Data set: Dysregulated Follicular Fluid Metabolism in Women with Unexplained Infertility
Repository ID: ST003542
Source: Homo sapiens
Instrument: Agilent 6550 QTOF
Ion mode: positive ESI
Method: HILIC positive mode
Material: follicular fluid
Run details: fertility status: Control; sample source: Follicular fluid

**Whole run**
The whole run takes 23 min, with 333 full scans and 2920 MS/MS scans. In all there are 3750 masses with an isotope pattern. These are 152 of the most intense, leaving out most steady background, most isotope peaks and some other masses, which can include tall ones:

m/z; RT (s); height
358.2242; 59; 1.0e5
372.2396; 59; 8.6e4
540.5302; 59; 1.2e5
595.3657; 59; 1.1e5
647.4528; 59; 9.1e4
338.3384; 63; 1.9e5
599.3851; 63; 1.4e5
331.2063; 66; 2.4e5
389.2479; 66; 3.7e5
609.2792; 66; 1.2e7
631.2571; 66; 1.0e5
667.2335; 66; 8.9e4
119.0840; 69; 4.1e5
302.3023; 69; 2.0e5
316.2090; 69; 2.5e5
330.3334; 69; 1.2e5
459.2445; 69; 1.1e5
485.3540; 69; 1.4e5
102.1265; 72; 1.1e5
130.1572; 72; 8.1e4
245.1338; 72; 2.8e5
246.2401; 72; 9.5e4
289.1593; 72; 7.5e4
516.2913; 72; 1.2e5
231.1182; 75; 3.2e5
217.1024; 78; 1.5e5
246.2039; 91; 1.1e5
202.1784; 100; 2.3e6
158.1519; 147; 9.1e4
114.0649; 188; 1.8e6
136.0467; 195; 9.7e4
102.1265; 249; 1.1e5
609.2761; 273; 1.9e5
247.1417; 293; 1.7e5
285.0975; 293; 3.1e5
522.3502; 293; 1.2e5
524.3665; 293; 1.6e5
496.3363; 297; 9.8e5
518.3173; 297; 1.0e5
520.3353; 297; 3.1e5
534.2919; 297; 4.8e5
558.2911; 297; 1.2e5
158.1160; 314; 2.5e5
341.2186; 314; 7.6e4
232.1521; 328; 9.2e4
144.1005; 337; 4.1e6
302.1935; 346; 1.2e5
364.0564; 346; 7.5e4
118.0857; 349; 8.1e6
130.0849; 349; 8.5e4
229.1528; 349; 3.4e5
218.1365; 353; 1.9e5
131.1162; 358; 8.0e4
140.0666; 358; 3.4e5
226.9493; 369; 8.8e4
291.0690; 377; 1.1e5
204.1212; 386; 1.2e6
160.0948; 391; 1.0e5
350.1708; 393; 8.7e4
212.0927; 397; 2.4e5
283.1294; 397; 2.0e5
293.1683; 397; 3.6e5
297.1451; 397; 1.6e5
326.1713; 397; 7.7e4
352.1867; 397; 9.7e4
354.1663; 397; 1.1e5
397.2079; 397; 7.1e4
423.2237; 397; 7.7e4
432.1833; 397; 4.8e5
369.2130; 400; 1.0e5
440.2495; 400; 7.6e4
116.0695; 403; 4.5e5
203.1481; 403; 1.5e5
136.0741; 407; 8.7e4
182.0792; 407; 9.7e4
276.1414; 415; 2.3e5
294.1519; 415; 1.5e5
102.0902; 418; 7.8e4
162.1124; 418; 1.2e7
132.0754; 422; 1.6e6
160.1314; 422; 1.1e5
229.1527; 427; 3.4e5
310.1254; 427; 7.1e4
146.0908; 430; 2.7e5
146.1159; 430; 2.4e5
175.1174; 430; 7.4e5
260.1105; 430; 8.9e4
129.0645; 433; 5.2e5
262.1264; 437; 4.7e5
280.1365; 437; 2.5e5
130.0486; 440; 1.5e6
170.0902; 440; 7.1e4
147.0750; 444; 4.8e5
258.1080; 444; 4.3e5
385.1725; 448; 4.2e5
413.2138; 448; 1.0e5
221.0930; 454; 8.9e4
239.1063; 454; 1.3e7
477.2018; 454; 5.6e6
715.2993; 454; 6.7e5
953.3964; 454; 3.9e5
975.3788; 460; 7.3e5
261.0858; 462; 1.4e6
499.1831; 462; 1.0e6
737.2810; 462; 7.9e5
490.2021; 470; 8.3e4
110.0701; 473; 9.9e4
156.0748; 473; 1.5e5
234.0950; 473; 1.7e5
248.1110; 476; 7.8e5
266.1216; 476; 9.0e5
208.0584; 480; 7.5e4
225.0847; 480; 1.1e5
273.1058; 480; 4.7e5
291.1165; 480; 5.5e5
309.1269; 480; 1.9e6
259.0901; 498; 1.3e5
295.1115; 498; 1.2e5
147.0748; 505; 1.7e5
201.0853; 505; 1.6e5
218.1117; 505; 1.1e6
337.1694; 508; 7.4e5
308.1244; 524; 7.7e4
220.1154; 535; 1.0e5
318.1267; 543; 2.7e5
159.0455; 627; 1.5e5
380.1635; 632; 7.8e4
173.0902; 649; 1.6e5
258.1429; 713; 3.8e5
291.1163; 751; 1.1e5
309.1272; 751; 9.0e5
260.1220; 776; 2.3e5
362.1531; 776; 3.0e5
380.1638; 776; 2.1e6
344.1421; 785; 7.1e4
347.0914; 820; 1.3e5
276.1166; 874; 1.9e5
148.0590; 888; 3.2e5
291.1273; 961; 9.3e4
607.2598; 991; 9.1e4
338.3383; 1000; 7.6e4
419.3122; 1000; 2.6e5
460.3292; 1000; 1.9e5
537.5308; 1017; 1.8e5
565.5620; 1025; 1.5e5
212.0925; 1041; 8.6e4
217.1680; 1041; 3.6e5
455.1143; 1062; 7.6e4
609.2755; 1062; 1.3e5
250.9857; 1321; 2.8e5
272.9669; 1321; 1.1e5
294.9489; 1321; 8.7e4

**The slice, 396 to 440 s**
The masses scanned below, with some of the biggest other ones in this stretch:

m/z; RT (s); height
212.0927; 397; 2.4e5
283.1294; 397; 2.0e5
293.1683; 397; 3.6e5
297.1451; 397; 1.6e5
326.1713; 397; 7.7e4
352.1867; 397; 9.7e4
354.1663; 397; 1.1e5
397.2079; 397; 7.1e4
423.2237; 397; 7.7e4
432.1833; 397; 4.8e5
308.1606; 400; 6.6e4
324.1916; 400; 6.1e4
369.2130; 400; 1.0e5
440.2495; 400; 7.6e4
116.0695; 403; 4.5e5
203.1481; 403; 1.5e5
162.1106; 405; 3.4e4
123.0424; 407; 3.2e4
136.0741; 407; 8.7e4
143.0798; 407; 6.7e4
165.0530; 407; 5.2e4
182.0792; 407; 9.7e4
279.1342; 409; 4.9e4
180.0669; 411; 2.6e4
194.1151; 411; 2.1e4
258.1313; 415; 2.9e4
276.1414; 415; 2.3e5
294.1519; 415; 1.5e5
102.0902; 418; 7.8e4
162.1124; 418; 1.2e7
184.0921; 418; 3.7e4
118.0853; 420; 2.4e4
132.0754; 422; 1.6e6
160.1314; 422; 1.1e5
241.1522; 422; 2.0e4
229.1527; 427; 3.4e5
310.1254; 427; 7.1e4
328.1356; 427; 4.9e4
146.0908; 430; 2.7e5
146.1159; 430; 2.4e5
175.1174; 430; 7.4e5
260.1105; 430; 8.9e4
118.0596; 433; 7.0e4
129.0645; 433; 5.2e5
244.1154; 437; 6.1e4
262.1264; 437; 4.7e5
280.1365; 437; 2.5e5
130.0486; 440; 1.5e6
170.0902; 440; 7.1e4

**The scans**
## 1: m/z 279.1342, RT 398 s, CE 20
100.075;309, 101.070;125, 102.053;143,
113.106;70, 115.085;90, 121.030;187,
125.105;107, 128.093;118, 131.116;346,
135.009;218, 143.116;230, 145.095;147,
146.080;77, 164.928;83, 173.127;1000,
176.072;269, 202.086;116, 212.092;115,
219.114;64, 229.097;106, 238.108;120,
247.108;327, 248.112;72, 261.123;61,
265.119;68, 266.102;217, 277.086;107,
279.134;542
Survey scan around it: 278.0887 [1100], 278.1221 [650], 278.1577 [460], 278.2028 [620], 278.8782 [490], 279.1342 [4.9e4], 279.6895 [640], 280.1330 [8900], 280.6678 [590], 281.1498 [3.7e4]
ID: Losses from the precursor: CH4O to 247.108. By mass alone: 146.080 C6H12NO3+, 113.106 C6H13N2+, 101.070 C4H9N2O+.

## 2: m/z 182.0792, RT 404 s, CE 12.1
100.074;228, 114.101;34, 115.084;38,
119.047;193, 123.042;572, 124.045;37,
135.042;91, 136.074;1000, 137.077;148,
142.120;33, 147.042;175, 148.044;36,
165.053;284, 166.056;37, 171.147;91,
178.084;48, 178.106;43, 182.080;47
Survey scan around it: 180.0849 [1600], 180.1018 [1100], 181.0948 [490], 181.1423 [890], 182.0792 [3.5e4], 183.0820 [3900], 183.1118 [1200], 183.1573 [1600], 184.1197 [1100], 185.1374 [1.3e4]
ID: C9H12NO3+; most likely C9H11NO3 as [M+H]+. No structure assigned. This scan alone may not settle the call.
Assigned peaks:
  182.080: C9H12NO3+ precursor
  165.053: C9H9O3+ loss of NH3
  136.074: C8H10NO+ loss of CH2O2
  119.047: C8H7O+ loss of CH5NO2
  100.074: C5H10NO+ loss of C4H2O2
Chance of each structure for C9H11NO3 [M+H]+:
  Tyrosine, NC(Cc1ccc(O)cc1)C(=O)O (0.23)
  o-Tyrosine, NC(Cc1ccccc1O)C(=O)O (0.08)
  none of these (0.69)

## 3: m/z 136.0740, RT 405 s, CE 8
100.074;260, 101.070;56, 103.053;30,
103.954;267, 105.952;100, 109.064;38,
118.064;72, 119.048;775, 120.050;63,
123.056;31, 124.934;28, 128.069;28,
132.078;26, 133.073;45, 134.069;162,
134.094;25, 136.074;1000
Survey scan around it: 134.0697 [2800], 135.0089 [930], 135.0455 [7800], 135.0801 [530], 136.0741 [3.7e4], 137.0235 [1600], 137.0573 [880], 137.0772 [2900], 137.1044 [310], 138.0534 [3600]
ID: Comes out with scan 2, whose fragments include this mass, so it may be a piece broken off in the ion source. From this scan alone: Composition C8H10NO+; not identified further. Possibly formed in the source.

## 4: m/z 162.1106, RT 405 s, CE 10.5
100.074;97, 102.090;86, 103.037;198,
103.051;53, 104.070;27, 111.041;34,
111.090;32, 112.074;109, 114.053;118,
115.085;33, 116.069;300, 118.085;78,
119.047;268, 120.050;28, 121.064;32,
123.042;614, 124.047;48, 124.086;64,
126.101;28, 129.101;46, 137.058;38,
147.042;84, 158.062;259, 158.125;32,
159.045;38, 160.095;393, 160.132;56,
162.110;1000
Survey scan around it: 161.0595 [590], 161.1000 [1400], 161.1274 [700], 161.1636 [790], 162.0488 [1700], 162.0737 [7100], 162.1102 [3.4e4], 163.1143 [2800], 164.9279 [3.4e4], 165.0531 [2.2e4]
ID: Tentative composition C7H16NO3+. This scan alone may not settle the call. Some main peaks are unassigned, so the spectrum may be mixed.

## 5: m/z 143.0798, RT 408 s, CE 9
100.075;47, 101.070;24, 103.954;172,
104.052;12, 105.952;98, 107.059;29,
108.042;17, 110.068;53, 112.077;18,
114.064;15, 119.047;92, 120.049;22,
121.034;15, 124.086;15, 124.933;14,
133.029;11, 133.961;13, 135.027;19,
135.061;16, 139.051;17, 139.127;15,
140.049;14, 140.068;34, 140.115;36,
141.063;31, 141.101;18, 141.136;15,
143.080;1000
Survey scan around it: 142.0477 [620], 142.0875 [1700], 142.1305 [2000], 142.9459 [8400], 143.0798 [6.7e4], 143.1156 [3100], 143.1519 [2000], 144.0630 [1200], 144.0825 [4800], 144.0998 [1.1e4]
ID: Tentative composition C6H11N2O2+. Possibly formed in the source.

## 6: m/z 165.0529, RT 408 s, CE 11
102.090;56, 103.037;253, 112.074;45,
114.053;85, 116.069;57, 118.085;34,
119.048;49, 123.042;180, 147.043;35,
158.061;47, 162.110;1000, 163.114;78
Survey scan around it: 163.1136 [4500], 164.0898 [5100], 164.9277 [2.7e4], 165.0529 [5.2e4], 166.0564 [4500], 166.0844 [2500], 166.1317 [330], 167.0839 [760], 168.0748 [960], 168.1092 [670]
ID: Appears at about the same time as scan 2, and together they fit one molecule, C9H11NO3, as [M+H]+ there and [M+H-NH3]+ here. That would make the ion C9H9O3+.

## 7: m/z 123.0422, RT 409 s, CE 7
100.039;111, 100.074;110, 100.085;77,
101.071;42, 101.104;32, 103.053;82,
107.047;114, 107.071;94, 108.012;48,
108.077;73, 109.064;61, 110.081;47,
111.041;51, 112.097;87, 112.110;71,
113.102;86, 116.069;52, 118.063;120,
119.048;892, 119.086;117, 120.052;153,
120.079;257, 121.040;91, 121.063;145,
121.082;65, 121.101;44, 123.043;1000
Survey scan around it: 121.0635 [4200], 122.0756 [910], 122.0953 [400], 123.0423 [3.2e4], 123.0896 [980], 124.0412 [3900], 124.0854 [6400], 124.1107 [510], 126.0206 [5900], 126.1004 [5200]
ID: No confident match or formula.

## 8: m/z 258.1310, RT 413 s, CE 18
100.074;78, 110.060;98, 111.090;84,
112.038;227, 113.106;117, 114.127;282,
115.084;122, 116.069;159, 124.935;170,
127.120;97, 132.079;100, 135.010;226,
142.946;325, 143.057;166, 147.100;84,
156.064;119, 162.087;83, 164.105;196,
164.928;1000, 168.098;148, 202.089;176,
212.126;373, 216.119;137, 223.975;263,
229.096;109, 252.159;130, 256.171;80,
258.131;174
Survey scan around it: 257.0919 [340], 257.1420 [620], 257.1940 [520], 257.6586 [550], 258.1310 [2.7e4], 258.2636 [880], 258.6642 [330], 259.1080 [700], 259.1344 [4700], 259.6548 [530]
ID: Tentative composition C12H20NO5+. Another ion of the same compound would help confirm this. Some main peaks are unassigned, so the spectrum may be mixed.

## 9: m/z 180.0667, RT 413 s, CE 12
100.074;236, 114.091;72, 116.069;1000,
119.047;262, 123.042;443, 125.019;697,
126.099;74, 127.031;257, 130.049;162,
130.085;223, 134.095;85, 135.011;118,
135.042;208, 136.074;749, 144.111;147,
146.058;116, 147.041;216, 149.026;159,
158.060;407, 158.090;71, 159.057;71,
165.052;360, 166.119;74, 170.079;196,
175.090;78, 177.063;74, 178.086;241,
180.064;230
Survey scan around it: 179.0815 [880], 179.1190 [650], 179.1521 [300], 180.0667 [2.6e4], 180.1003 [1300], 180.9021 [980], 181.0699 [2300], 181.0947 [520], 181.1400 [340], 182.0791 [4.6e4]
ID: Losses from the precursor: CH5N to 149.026. By mass alone: 116.069 C5H10NO2+, 114.091 C6H12NO+.

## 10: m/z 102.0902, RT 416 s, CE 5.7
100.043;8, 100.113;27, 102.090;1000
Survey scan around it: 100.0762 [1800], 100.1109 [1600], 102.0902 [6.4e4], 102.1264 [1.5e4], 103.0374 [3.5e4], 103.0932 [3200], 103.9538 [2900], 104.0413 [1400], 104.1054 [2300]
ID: Tentative composition C5H12NO+. This scan alone may not settle the call.

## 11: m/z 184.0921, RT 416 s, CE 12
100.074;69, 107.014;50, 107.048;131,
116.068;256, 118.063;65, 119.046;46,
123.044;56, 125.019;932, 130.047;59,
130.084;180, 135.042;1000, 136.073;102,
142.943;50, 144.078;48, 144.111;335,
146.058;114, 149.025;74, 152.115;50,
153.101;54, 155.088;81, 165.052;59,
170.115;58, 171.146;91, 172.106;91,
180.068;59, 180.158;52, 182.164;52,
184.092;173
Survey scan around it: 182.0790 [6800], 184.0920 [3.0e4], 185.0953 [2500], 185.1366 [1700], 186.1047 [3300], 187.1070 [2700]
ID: Composition C7H15NNaO3+; not identified further. Another ion of the same compound would help confirm this.

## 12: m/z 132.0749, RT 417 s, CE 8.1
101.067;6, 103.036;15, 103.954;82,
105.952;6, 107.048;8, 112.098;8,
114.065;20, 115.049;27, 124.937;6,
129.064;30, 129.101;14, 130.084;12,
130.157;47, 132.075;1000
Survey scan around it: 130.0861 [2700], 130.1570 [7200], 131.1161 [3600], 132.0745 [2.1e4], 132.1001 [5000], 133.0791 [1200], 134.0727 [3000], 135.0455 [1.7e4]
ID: Composition C4H10N3O2+; not identified further. This scan alone may not settle the call.

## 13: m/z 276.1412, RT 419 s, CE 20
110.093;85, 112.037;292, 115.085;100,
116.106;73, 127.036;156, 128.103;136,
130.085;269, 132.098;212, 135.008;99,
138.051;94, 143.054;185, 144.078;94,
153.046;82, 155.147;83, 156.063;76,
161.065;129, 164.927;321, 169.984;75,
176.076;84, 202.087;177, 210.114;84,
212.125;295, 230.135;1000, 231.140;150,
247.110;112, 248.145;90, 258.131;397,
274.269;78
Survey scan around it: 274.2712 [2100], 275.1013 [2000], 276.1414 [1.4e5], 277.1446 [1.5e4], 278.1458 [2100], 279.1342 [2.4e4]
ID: Composition C12H22NO6+; not identified further. Likely class: Carboxylic acids and derivatives.
Assigned peaks:
  258.131: C12H20NO5+ loss of H2O
  230.135: C11H20NO4+ loss of CH2O2
  156.063: C7H10NO3+
  130.085: C6H12NO2+
  116.106: C6H14NO+
  112.037: C5H6NO2+

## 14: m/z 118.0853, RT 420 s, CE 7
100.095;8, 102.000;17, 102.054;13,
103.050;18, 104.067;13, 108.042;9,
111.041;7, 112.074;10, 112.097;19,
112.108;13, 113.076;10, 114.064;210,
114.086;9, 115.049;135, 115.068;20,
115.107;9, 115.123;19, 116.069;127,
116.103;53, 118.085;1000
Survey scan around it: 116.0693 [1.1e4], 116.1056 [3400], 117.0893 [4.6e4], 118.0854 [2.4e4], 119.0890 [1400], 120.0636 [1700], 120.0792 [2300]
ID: Composition C5H12NO2+; not identified further.

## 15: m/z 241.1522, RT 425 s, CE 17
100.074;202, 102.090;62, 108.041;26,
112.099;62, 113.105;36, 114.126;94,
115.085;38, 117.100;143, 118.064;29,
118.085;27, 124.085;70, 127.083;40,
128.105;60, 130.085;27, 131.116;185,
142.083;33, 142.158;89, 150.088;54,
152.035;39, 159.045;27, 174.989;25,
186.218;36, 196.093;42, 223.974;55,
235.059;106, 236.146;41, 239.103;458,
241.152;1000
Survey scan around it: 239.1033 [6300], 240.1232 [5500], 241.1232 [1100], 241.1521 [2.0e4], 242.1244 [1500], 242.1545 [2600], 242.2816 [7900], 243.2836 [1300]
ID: Tentative composition C12H21N2O3+. This spectrum alone may not be enough to confirm it.
Assigned peaks:
  241.152: C12H21N2O3+ precursor
  142.158: C9H20N+ loss of C3HNO3
  131.116: C6H15N2O+
  130.085: C6H12NO2+
  118.085: C5H12NO2+
  118.064: C8H8N+
  117.100: C5H13N2O+
  115.085: C5H11N2O+
  114.126: C7H16N+
  102.090: C5H12NO+
  100.074: C5H10NO+

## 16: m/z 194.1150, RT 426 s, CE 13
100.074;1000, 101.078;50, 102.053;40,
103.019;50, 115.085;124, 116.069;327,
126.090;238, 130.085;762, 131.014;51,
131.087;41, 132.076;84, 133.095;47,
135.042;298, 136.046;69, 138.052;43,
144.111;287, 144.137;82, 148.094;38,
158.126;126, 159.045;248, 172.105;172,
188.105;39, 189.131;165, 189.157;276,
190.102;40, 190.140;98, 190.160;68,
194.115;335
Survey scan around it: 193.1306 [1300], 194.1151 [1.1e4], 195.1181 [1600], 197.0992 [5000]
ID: Formula candidates: C11H16NO2+ 0.24. Losses from the precursor: C3H9N to 135.042, C6H6 to 116.069. By mass alone: 116.069 C5H10NO2+.

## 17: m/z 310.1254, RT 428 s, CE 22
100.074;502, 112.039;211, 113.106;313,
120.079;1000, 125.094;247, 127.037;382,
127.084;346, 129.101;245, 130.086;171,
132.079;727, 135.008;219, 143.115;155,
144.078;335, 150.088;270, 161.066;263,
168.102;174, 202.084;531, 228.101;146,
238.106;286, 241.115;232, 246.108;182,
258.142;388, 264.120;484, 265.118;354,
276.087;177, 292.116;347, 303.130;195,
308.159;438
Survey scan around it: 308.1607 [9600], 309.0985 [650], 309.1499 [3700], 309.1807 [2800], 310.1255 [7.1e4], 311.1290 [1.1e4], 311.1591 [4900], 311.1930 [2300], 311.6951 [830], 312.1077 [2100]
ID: Tentative composition C15H20NO6+.

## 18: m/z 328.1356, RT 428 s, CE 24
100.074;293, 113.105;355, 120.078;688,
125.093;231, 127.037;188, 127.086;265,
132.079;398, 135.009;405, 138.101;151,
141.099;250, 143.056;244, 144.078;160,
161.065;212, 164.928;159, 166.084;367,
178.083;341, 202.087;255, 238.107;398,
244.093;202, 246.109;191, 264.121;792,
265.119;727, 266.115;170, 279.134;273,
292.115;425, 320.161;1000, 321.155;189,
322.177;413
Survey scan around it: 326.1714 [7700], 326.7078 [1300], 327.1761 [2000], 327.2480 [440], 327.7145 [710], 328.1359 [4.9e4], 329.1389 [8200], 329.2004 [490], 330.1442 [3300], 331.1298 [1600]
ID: Tentative composition C15H22NO7+. Another ion of the same compound would help confirm this.

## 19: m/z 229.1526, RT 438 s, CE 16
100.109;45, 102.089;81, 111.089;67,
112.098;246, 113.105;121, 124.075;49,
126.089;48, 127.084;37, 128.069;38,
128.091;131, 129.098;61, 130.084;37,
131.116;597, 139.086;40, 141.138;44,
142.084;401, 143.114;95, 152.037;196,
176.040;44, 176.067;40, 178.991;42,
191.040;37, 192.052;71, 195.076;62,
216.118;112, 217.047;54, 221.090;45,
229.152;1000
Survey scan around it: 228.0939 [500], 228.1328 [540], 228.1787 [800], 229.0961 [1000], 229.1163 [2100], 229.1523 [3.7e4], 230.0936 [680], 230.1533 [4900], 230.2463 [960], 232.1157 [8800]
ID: Composition C11H21N2O3+; not identified further. This scan alone may not settle the call.

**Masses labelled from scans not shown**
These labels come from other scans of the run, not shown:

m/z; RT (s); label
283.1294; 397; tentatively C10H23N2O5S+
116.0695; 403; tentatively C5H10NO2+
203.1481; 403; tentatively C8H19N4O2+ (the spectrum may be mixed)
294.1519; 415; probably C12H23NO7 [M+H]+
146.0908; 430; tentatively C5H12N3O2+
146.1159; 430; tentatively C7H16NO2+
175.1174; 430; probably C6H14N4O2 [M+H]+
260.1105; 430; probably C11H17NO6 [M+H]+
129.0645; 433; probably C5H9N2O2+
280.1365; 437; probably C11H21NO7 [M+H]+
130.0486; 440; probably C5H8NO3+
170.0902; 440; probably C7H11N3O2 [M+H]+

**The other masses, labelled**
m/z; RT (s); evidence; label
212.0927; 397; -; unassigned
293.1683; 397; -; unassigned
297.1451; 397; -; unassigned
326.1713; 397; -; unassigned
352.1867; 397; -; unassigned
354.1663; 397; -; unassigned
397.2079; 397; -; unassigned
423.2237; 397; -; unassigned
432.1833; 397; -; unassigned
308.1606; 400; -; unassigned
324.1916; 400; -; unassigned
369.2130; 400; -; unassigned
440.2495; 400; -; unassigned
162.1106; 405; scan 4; tentatively C7H16NO3+ (the spectrum may be mixed)
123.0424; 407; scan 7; unassigned
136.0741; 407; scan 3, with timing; C8H10NO+, probably an in-source fragment of the molecule that gives 182.0792 (C9H11NO3)
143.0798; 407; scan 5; tentatively C6H11N2O2+
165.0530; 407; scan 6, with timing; probably [M+H-NH3]+ of the molecule that gives 182.0792 (C9H11NO3)
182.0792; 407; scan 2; probably C9H11NO3 [M+H]+
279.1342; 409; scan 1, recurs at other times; unassigned (perhaps background, or a peak's tail)
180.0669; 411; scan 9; unassigned
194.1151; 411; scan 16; unassigned
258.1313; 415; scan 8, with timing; probably [M+H-2H2O]+ of the molecule that gives 294.1519 (C12H23NO7)
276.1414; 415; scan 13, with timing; probably [M+H-H2O]+ of the molecule that gives 294.1519 (C12H23NO7)
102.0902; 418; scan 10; tentatively C5H12NO+
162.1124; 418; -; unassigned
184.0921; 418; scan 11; probably C7H15NNaO3+
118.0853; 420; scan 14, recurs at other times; probably C5H12NO2+ (perhaps background, or a peak's tail)
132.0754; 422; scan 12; probably C4H10N3O2+
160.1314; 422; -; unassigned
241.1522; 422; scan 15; tentatively C12H21N2O3+
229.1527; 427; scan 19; probably C11H21N2O3+
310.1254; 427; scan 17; tentatively C15H20NO6+
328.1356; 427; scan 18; tentatively C15H22NO7+
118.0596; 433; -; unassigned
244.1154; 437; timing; probably [M+H-2H2O]+ of the molecule that gives 280.1365 (C11H21NO7)
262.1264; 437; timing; probably [M+H-H2O]+ of the molecule that gives 280.1365 (C11H21NO7)

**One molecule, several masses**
- At 407 s, 3 masses probably come from one molecule, C9H11NO3: 182.0792 [M+H]+, 165.0530 [M+H-NH3]+ and 136.0741 fragment.
- At 415 s, 3 masses probably come from one molecule, C12H23NO7: 294.1519 [M+H]+, 276.1414 [M+H-H2O]+ and 258.1313 [M+H-2H2O]+.
- At 437 s, 3 masses probably come from one molecule, C11H21NO7: 280.1365 [M+H]+, 262.1264 [M+H-H2O]+ and 244.1154 [M+H-2H2O]+.